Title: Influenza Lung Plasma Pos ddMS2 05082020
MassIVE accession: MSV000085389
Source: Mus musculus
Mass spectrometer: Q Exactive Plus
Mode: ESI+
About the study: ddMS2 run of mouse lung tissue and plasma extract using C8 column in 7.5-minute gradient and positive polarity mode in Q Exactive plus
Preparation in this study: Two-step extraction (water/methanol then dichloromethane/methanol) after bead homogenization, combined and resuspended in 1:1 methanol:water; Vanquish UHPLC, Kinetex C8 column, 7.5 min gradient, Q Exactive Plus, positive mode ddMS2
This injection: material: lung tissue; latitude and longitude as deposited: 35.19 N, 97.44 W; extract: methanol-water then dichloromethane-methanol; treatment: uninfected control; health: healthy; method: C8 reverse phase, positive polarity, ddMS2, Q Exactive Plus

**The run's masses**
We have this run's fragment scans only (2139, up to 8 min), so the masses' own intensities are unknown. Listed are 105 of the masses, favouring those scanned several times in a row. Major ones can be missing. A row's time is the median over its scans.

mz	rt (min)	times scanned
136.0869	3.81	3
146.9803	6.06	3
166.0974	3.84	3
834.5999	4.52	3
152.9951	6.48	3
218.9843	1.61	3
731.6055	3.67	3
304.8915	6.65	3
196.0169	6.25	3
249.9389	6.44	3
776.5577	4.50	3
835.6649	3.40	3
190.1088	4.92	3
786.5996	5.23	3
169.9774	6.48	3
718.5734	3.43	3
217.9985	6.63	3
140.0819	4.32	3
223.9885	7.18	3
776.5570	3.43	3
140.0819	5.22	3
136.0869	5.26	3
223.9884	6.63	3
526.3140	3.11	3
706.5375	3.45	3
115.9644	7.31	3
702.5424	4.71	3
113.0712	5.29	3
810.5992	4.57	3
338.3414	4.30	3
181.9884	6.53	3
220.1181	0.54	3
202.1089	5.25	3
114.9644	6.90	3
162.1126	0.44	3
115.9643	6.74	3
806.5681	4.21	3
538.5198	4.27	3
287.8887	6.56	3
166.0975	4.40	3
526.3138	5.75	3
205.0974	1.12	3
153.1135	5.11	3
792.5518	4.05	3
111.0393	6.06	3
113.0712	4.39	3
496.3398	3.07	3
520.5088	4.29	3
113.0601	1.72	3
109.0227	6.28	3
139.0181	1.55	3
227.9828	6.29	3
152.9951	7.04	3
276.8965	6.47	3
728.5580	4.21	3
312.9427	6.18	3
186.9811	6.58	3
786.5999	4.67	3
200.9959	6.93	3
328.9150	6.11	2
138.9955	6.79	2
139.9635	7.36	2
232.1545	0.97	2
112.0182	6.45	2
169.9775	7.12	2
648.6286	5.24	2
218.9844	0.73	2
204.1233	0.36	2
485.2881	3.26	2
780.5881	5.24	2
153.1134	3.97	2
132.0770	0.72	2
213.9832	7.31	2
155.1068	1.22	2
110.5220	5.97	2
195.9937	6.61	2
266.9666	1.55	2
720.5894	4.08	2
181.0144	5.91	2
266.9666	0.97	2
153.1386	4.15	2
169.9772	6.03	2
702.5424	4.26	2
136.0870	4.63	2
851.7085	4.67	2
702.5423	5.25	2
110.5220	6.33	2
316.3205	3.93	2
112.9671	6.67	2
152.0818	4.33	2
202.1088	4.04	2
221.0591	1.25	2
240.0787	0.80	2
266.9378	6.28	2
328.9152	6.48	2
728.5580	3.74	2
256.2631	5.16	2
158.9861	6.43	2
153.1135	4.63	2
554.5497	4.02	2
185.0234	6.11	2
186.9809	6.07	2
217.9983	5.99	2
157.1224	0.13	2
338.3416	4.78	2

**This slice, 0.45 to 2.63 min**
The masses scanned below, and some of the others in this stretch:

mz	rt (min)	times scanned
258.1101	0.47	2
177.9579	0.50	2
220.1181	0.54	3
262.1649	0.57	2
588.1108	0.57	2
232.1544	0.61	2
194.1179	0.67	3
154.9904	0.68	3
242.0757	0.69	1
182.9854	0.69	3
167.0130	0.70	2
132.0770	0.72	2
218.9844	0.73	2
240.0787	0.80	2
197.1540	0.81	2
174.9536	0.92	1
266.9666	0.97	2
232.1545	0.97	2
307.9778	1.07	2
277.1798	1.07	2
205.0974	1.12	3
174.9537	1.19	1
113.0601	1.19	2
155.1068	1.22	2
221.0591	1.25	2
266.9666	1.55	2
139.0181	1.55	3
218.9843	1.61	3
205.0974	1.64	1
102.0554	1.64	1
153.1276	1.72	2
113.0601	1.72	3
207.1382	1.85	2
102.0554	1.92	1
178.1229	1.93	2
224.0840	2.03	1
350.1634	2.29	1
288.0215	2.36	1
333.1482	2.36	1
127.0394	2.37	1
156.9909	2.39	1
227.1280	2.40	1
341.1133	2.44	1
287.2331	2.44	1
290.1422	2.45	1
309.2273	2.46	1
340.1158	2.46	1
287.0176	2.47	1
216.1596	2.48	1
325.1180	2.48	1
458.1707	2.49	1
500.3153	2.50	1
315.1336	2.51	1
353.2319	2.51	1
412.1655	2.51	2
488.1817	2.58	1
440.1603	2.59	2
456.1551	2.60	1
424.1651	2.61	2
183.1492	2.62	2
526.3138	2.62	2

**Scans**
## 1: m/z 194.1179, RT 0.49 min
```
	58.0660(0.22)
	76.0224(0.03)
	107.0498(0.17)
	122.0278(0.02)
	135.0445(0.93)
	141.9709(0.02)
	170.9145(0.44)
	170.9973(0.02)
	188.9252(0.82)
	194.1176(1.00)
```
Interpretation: [M]+ of C11H16NO2; a weak lead is (4-carboxyphenyl)methyl-trimethylazanium, C[N+](C)(C)Cc1ccc(C(=O)O)cc1 or something close to it. Likely class: Benzene and substituted derivatives.
Annotated peaks:
- 194.1176 precursor
- 135.0445 C8H7O2+ (C3H9N lost)
- 107.0498 C7H7O+ (C4H9NO lost)
- 58.0660 C3H8N+ (C8H8O2 lost)
Ranked candidates for C11H16NO2 [M]+:
- (4-carboxyphenyl)methyl-trimethylazanium, C[N+](C)(C)Cc1ccc(C(=O)O)cc1 0.46
- (3-carboxyphenyl)methyl-trimethylazanium, C[N+](C)(C)Cc1cccc(C(=O)O)c1 0.03
- something else 0.51

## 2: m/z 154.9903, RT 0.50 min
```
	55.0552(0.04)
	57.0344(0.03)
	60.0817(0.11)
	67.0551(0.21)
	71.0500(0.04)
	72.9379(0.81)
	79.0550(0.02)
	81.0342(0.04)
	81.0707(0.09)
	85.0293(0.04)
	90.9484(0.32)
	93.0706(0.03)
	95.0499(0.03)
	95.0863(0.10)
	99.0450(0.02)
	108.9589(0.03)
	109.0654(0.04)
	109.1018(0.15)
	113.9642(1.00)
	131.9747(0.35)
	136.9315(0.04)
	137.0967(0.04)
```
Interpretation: Probably not a sample metabolite as such: iron adduct ion, FeC4H7N2O+.

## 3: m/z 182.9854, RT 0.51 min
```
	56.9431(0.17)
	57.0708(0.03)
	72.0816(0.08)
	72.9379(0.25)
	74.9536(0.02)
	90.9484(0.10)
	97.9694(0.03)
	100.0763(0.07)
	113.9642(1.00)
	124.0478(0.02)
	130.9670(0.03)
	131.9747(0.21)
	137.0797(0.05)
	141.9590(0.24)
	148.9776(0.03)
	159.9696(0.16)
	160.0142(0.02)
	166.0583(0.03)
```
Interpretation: Likely inorganic or metal-containing ion.

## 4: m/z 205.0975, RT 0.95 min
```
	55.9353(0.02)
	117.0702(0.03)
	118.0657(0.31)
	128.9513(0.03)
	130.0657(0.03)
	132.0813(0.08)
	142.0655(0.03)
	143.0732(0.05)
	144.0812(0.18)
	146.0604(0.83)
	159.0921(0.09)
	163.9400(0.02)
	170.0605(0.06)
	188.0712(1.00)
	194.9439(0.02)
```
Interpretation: [M+H]+, C11H12N2O2, NC(Cc1c[nH]c2ccccc12)C(=O)O, Tryptophan [level 2]. Class: Organoheterocyclic compounds > Indoles and derivatives.
Annotated peaks:
- 188.0712 C11H10NO2+ (NH3 lost)
- 170.0605 C11H8NO+ (H2O + NH3 lost)
- 159.0921 C10H11N2+ tryptophan immonium
- 146.0604 C9H8NO+ (C2H5NO lost)
- 144.0812 C10H10N+ (CH3NO2 lost)
- 142.0655 C10H8N+ (CH5NO2 lost)
- 132.0813 C9H10N+ (C2H3NO2 lost)
- 130.0657 C9H8N+ indolylmethyl (quinolinium)
- 118.0657 C8H8N+ (C3H5NO2 lost)
- 117.0702 C9H9+ (C2H4N2O2 lost)

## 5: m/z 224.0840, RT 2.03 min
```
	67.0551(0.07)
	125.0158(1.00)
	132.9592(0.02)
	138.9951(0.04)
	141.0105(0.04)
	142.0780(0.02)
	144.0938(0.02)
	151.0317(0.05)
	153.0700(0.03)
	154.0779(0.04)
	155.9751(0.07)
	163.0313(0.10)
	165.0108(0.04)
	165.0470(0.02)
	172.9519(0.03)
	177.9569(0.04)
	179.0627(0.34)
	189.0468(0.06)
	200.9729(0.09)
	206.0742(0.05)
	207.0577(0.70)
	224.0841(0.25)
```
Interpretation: The ion is C12H15ClNO+. Likely class: Benzene and substituted derivatives.
Annotated peaks:
- 224.0841 precursor
- 207.0577 C12H12ClO+ (NH3 lost)
- 206.0742 C12H13ClN+ (H2O lost)
- 189.0468 C12H10Cl+ (H2O + NH3 lost)
- 179.0627 C11H12Cl+ (CH3NO lost)
- 165.0108 C9H6ClO+ (C3H9N lost)
- 163.0313 C10H8Cl+ (C2H7NO lost)
- 151.0317 C9H8Cl+ (C3H7NO lost)
- 141.0105 C7H6ClO+ (C5H9N lost)
- 125.0158 C7H6Cl+ (C5H9NO lost)
- 67.0551 C5H7+ (C7H8ClNO lost)

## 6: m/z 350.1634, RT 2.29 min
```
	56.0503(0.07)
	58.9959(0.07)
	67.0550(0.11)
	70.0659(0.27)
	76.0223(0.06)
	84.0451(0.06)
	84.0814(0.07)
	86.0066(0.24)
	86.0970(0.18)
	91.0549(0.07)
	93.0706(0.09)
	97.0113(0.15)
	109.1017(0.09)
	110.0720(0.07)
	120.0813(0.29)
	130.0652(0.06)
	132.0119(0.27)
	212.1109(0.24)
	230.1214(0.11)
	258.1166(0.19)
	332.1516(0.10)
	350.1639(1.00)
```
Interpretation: C15H28NO6S+; most likely C15H27NO6S as [M+H]+. No structure assigned. A better scan would help confirm this.
Annotated peaks:
- 350.1639 precursor
- 258.1166 C12H20NO3S+ (C3H8O3 lost)
- 230.1214 C11H20NO2S+ (C4H8O4 lost)
- 212.1109 C11H18NOS+ (C4H10O5 lost)
- 132.0119 C4H6NO2S+
- 130.0652 C9H8N+
- 120.0813 C8H10N+
- 109.1017 C8H13+
- 97.0113 C5H5S+
- 93.0706 C7H9+
- 91.0549 C7H7+
- 86.0970 C5H12N+
- 86.0066 C3H4NS+
- 84.0814 C5H10N+
- 84.0451 C4H6NO+
- 76.0223 C2H6NS+
- 70.0659 C4H8N+
- 67.0550 C5H7+
- 58.9959 C2H3S+
- 56.0503 C3H6N+
Ranked candidates for C15H27NO6S [M+H]+:
- O=C(CCCCCCCC1NC(C(=O)O)CS1)OCC(O)CO (in silico) 0.17
- something else 0.83

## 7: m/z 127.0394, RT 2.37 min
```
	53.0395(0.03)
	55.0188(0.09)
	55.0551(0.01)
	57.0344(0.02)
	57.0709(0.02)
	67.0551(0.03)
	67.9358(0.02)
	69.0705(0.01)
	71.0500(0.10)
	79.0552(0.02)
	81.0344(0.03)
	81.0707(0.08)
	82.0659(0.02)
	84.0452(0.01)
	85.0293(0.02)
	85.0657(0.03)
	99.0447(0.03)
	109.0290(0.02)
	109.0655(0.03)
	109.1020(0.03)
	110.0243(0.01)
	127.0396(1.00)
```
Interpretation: The ion is C6H7O3+. Likely class: Pyrans.
Annotated peaks:
- 127.0396 precursor
- 109.0290 C6H5O2+ (H2O lost)
- 99.0447 C5H7O2+ (CO lost)
- 85.0293 C4H5O2+ (C2H2O lost)
- 81.0344 C5H5O+ (CH2O2 lost)
- 71.0500 C4H7O+ (C2O2 lost)
- 57.0344 C3H5O+ (C3H2O2 lost)
- 55.0551 C4H7+ (C2O3 lost)
- 55.0188 C3H3O+ (C3H4O2 lost)
- 53.0395 C4H5+ (C2H2O3 lost)

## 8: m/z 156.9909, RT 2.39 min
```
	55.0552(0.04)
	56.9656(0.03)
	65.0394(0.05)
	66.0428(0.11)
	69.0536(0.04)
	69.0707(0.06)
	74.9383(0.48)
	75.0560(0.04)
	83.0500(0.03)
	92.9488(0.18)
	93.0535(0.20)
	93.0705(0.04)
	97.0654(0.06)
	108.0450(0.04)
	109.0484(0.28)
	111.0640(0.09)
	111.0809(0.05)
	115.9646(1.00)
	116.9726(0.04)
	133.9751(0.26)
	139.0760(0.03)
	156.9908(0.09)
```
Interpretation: Likely inorganic or metal-containing ion.

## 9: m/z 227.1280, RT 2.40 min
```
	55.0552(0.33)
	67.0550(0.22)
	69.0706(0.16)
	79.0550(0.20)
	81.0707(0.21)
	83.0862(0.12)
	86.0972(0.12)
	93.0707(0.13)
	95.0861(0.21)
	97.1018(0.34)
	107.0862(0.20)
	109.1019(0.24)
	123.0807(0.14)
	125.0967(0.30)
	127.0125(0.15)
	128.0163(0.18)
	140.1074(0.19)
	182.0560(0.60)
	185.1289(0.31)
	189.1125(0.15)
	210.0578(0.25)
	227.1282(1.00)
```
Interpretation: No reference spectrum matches. No formula scored well. Mass differences fit C5H8O4 to 95.0861, C6H10O4 to 81.0707. By mass alone: 125.0967 C8H13O+, 109.1019 C8H13+, 107.0862 C8H11+, 97.1018 C7H13+, 95.0861 C7H11+, 93.0707 C7H9+, 86.0972 C5H12N+, 83.0862 C6H11+, 81.0707 C6H9+, 79.0550 C6H7+, 69.0706 C5H9+, 67.0550 C5H7+, 55.0552 C4H7+. Often a marker: 86.0972 (leucine or isoleucine immonium); isomers are possible.

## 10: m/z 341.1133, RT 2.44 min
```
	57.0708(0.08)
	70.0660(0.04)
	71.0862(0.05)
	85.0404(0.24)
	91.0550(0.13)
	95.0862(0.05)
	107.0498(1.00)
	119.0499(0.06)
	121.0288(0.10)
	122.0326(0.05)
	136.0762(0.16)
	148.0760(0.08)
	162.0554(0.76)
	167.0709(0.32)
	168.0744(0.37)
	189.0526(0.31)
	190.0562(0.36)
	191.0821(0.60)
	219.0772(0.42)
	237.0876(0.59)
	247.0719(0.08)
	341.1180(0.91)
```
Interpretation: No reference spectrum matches. Candidate ion formulas, none certain: C18H17N2O5+, score 0.87. The first would be C18H16N2O5 as [M+H]+. If C18H17N2O5+: assigned product ions: 247.0719 C12H11N2O4+, 237.0876 C11H13N2O4+, 219.0772 C11H11N2O3+, 191.0821 C10H11N2O2+, 189.0526 C6H9N2O5+, 167.0709 C9H11O3+, 162.0554 C9H8NO2+, 148.0760 C9H10NO+, 136.0762 C8H10NO+, 121.0288 C7H5O2+, 119.0499 C8H7O+, 107.0498 C7H7O+, 95.0862 C7H11+, 91.0550 C7H7+, 85.0404 C3H5N2O+, 57.0708 C4H9+.

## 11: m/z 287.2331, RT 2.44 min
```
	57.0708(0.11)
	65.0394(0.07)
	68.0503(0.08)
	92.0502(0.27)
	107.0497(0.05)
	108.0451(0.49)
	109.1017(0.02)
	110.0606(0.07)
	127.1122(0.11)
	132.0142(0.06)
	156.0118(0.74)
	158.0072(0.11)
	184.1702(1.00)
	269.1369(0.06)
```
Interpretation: Tentatively carboxymethyl-dimethyl-[3-(octanoylamino)propyl]azanium, CCCCCCCC(=O)NCCC[N+](C)(C)CC(=O)[O-] (C15H30N2O3, [M+H]+).
Annotated peaks:
- 184.1702 C11H22NO+ (C4H9NO2 lost)
- 127.1122 C8H15O+ (C7H16N2O2 lost)
- 110.0606 C6H8NO+
- 108.0451 C6H6NO+
- 107.0497 C7H7O+
- 92.0502 C6H6N+
- 68.0503 C4H6N+
- 65.0394 C5H5+
- 57.0708 C4H9+
Ranked candidates for C15H30N2O3 [M+H]+:
- carboxymethyl-dimethyl-[3-(octanoylamino)propyl]azanium, CCCCCCCC(=O)NCCC[N+](C)(C)CC(=O)[O-] 0.61
- something else 0.39

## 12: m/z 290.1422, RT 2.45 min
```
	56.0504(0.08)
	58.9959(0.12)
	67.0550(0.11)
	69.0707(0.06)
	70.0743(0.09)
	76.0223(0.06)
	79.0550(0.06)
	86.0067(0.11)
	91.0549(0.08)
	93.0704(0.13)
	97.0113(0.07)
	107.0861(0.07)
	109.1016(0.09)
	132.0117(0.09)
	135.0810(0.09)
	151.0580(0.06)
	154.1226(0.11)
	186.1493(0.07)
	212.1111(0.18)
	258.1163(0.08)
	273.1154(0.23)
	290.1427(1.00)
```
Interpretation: C13H24NO4S+; most likely C13H23NO4S as [M+H]+. No structure assigned. Likely class: Carboxylic acids and derivatives.
Annotated peaks:
- 290.1427 precursor
- 258.1163 C12H20NO3S+ (CH4O lost)
- 212.1111 C11H18NOS+ (C2H6O3 lost)
- 186.1493 C10H20NO2+ (C3H4O2S lost)
- 154.1226 C9H16NO+ (C4H8O3S lost)
- 151.0580 C9H11S+
- 135.0810 C9H11O+
- 132.0117 C4H6NO2S+ (C9H18O2 lost)
- 109.1016 C8H13+ (C5H11NO4S lost)
- 107.0861 C8H11+ (C5H13NO4S lost)
- 97.0113 C5H5S+ (C8H19NO4 lost)
- 93.0704 C7H9+ (C6H15NO4S lost)
- 91.0549 C7H7+
- 86.0067 C3H4NS+
- 79.0550 C6H7+
- 76.0223 C2H6NS+
- 69.0707 C5H9+
- 67.0550 C5H7+
- 58.9959 C2H3S+
- 56.0504 C3H6N+
Ranked candidates for C13H23NO4S [M+H]+:
- COC(=O)CCCCCCCC1NC(C(=O)O)CS1 (in silico) 0.19
- something else 0.81

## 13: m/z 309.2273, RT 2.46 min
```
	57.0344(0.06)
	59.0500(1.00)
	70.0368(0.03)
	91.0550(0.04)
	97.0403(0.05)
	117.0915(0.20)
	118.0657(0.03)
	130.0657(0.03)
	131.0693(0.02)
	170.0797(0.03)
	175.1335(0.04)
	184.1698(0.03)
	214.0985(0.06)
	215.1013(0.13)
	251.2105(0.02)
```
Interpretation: C15H33O6+; most likely C15H32O6 as [M+H]+. No structure assigned. A better scan would help confirm this.
Annotated peaks:
- 175.1335 C9H19O3+ (C6H14O3 lost)
- 117.0915 C6H13O2+ (C9H20O4 lost)
- 91.0550 C7H7+
- 59.0500 C3H7O+
- 57.0344 C3H5O+

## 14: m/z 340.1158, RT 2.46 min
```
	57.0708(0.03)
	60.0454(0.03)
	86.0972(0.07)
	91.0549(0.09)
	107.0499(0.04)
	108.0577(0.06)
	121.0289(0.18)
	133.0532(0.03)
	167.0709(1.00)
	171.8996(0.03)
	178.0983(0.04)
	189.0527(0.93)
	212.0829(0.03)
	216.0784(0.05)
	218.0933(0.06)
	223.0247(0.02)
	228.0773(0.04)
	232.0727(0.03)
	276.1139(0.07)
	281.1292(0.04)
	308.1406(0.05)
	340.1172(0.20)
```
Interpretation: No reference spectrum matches. Candidate ion formulas, none certain: C17H19NNaO5+, score 0.13. By mass alone: 91.0549 C7H7+, 86.0972 C5H12N+.

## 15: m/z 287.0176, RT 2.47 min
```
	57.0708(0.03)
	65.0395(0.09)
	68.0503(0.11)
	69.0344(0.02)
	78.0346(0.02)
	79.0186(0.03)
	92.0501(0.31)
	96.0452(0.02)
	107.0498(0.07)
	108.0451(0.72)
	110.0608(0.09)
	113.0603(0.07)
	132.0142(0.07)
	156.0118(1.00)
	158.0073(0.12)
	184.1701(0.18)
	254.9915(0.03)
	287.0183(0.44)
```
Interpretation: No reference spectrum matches. No formula scored well. By mass alone: 110.0608 C6H8NO+, 108.0451 C6H6NO+, 68.0503 C4H6N+, 65.0395 C5H5+.

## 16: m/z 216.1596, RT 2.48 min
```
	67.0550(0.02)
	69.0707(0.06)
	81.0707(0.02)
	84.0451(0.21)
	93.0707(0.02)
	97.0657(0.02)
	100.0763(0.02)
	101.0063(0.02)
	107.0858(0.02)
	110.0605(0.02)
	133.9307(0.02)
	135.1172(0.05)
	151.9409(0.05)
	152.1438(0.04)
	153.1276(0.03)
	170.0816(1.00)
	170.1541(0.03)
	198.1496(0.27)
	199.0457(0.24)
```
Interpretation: C11H22NO3+; most likely C11H21NO3 as [M+H]+. No structure assigned. Some main peaks are unassigned, so the spectrum may be mixed.

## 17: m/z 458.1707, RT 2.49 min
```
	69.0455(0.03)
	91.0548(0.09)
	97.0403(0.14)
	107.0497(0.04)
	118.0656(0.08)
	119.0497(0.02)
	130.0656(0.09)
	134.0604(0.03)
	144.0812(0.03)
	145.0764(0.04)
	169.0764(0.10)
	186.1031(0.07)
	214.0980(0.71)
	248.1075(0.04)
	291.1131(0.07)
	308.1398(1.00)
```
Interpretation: Ion formula probably C26H24N3O5+.
Annotated peaks:
- 308.1398 C18H18N3O2+ (C8H6O3 lost)
- 248.1075 C17H14NO+
- 214.0980 C12H12N3O+
- 186.1031 C11H12N3+
- 169.0764 C11H9N2+
- 130.0656 C9H8N+
- 118.0656 C8H8N+
- 107.0497 C7H7O+
- 97.0403 C4H5N2O+
- 91.0548 C7H7+

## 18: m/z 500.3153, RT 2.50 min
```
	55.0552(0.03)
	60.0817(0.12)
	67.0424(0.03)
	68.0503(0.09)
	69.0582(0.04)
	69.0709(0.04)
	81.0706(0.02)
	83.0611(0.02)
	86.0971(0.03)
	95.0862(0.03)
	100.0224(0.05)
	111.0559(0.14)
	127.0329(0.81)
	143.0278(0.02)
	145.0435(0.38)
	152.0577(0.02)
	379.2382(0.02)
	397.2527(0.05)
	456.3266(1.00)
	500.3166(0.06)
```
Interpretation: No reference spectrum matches. Candidate ion formulas, none certain: C25H46N3O5S+, score 0.37. By mass alone: 111.0559 C5H7N2O+, 68.0503 C4H6N+, 60.0817 C3H10N+.

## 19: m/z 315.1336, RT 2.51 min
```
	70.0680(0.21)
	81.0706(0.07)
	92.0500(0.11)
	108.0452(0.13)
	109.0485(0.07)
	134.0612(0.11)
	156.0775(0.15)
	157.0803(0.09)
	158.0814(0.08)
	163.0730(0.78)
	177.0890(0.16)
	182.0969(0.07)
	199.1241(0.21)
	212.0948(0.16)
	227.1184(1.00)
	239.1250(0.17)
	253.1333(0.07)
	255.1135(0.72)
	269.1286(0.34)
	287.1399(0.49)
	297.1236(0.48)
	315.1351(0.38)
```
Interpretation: [M+H]+ of C17H18N2O4; a weak lead is C=CC1=C(C)C(=O)NC1=Cc1[nH]c(C=O)c(CCC(=O)O)c1C or something close to it. Likely class: Tetrapyrroles and derivatives.
Annotated peaks:
- 315.1351 precursor
- 287.1399 C16H19N2O3+ (CO lost)
- 255.1135 C15H15N2O2+ (C2H4O2 lost)
- 227.1184 C14H15N2O+ (C3H4O3 lost)
- 212.0948 C13H12N2O+•
- 199.1241 C13H15N2+ (C4H4O4 lost)
- 182.0969 C13H12N+ (C4H7NO4 lost)
- 163.0730 C5H11N2O4+ (C12H8 lost)
- 158.0814 C7H12NO3+ (C10H7NO lost)
- 134.0612 C8H8NO+ (C9H11NO3 lost)
- 108.0452 C6H6NO+
- 92.0500 C6H6N+
- 81.0706 C6H9+
Ranked candidates for C17H18N2O4 [M+H]+:
- C=CC1=C(C)C(=O)NC1=Cc1[nH]c(C=O)c(CCC(=O)O)c1C 0.41
- C=CC1=C(C)C(=Cc2[nH]c(C=O)c(CCC(=O)O)c2C)NC1=O 0.23
- something else 0.36

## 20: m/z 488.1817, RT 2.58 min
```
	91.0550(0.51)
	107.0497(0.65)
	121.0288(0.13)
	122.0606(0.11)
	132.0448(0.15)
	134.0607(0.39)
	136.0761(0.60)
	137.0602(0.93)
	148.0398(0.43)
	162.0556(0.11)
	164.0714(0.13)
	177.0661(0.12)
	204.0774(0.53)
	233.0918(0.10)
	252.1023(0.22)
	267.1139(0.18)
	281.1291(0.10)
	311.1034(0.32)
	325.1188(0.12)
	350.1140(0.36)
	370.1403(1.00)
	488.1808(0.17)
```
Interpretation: C27H26N3O6+; most likely C27H25N3O6 as [M+H]+. No structure assigned. A better scan would help confirm this.
Annotated peaks:
- 488.1808 precursor
- 370.1403 C19H20N3O5+ (C8H6O lost)
- 325.1188 C18H17N2O4+ (C9H9NO2 lost)
- 311.1034 C17H15N2O4+ (C10H11NO2 lost)
- 281.1291 C17H17N2O2+
- 267.1139 C16H15N2O2+
- 252.1023 C16H14NO2+
- 204.0774 C10H10N3O2+
- 177.0661 C9H9N2O2+
- 164.0714 C9H10NO2+
- 162.0556 C9H8NO2+
- 148.0398 C8H6NO2+
- 137.0602 C8H9O2+
- 136.0761 C8H10NO+
- 134.0607 C8H8NO+
- 132.0448 C8H6NO+
- 122.0606 C7H8NO+
- 121.0288 C7H5O2+
- 107.0497 C7H7O+
- 91.0550 C7H7+

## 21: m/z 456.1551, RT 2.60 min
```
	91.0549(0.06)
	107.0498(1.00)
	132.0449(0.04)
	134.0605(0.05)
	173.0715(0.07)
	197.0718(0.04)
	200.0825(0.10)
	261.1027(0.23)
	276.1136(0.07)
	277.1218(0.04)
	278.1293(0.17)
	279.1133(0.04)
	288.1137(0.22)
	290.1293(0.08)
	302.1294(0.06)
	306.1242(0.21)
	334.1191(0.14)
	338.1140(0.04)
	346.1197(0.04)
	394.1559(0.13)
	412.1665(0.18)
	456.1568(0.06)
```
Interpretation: C26H22N3O5+; most likely C26H21N3O5 as [M+H]+. No structure assigned.
Annotated peaks:
- 456.1568 precursor
- 412.1665 C25H22N3O3+ (CO2 lost)
- 394.1559 C25H20N3O2+ (CH2O3 lost)
- 338.1140 C18H16N3O4+ (C8H6O lost)
- 334.1191 C19H16N3O3+ (C7H6O2 lost)
- 306.1242 C18H16N3O2+ (C8H6O3 lost)
- 302.1294 C19H16N3O+ (C7H6O4 lost)
- 290.1293 C18H16N3O+ (C8H6O4 lost)
- 288.1137 C18H14N3O+ (C8H8O4 lost)
- 279.1133 C17H15N2O2+ (C9H7NO3 lost)
- 278.1293 C17H16N3O+ (C9H6O4 lost)
- 276.1136 C17H14N3O+ (C9H8O4 lost)
- 261.1027 C17H13N2O+ (C9H9NO4 lost)
- 200.0825 C11H10N3O+
- 173.0715 C10H9N2O+
- 134.0605 C8H8NO+
- 132.0449 C8H6NO+
- 107.0498 C7H7O+
- 91.0549 C7H7+
Ranked candidates for C26H21N3O5 [M+H]+:
- c2-hydroperoxy-coelenterazine, O=C1N2C=C(c3ccc(O)cc3)N=C(Cc3ccccc3)C2=NC1(Cc1ccc(O)cc1)OO 0.27
- coelenterazine dioxetanone, O=C1OOC1(Cc1ccc(O)cc1)Nc1ncc(-c2ccc(O)cc2)nc1Cc1ccccc1 0.25
- something else 0.48

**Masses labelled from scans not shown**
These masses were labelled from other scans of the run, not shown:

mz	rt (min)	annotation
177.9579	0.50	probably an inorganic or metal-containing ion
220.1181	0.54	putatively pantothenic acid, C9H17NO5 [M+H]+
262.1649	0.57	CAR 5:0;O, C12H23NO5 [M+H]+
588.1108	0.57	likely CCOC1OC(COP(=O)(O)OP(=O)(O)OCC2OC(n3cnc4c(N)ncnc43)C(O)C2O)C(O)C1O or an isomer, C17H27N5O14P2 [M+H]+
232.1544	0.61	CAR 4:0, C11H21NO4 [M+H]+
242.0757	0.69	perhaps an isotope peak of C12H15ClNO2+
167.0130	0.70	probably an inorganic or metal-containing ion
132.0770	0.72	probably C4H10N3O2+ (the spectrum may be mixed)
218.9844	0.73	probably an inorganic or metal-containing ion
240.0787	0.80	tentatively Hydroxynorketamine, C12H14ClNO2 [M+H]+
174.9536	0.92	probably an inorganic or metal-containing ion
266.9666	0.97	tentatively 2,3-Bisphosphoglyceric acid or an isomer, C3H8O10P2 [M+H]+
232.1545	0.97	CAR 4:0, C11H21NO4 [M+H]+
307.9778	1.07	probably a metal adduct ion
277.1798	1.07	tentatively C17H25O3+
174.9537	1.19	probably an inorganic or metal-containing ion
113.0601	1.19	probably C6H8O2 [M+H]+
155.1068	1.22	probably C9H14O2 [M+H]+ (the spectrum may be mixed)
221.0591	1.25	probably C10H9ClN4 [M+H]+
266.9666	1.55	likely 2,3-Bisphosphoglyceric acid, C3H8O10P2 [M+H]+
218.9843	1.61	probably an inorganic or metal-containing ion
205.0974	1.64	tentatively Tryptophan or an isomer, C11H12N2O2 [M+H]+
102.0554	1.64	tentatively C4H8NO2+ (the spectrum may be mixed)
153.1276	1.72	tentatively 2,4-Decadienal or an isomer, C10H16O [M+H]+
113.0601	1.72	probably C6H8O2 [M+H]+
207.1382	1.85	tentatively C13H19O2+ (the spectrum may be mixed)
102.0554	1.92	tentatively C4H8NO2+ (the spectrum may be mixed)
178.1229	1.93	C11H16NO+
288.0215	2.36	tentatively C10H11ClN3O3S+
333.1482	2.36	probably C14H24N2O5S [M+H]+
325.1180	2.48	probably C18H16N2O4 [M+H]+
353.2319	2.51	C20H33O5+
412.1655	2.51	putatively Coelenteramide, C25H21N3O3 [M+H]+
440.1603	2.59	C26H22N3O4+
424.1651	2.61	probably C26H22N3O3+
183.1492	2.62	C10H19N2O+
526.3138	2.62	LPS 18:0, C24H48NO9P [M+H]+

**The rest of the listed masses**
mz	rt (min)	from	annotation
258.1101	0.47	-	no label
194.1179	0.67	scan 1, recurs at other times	tentatively (4-carboxyphenyl)methyl-trimethylazanium or an isomer, C11H16NO2 [M]+, usually a lab contaminant (perhaps background, or a peak's tail)
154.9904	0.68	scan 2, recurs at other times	probably an iron adduct ion (perhaps background, or a peak's tail)
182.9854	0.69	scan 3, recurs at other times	probably an inorganic or metal-containing ion (perhaps background, or a peak's tail)
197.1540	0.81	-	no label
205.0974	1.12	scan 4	putatively Tryptophan, C11H12N2O2 [M+H]+
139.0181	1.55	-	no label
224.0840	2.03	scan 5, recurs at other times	C12H15ClNO+ (perhaps background, or a peak's tail)
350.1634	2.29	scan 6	probably C15H27NO6S [M+H]+
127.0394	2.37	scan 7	C6H7O3+
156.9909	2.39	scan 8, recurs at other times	probably an inorganic or metal-containing ion (perhaps background, or a peak's tail)
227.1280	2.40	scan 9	no label
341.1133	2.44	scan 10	no label
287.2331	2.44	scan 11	tentatively carboxymethyl-dimethyl-[3-(octanoylamino)propyl]azanium, C15H30N2O3 [M+H]+, usually a lab contaminant
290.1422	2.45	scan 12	probably C13H23NO4S [M+H]+
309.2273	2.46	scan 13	probably C15H32O6 [M+H]+
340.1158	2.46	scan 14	no label
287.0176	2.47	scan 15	no label
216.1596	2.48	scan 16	probably C11H21NO3 [M+H]+ (the spectrum may be mixed)
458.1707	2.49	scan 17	tentatively C26H24N3O5+
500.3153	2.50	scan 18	no label
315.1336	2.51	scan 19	tentatively C=CC1=C(C)C(=O)NC1=Cc1[nH]c(C=O)c(CCC(=O)O)c1C or an isomer, C17H18N2O4 [M+H]+
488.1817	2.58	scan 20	probably C27H25N3O6 [M+H]+
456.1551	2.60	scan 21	probably C26H21N3O5 [M+H]+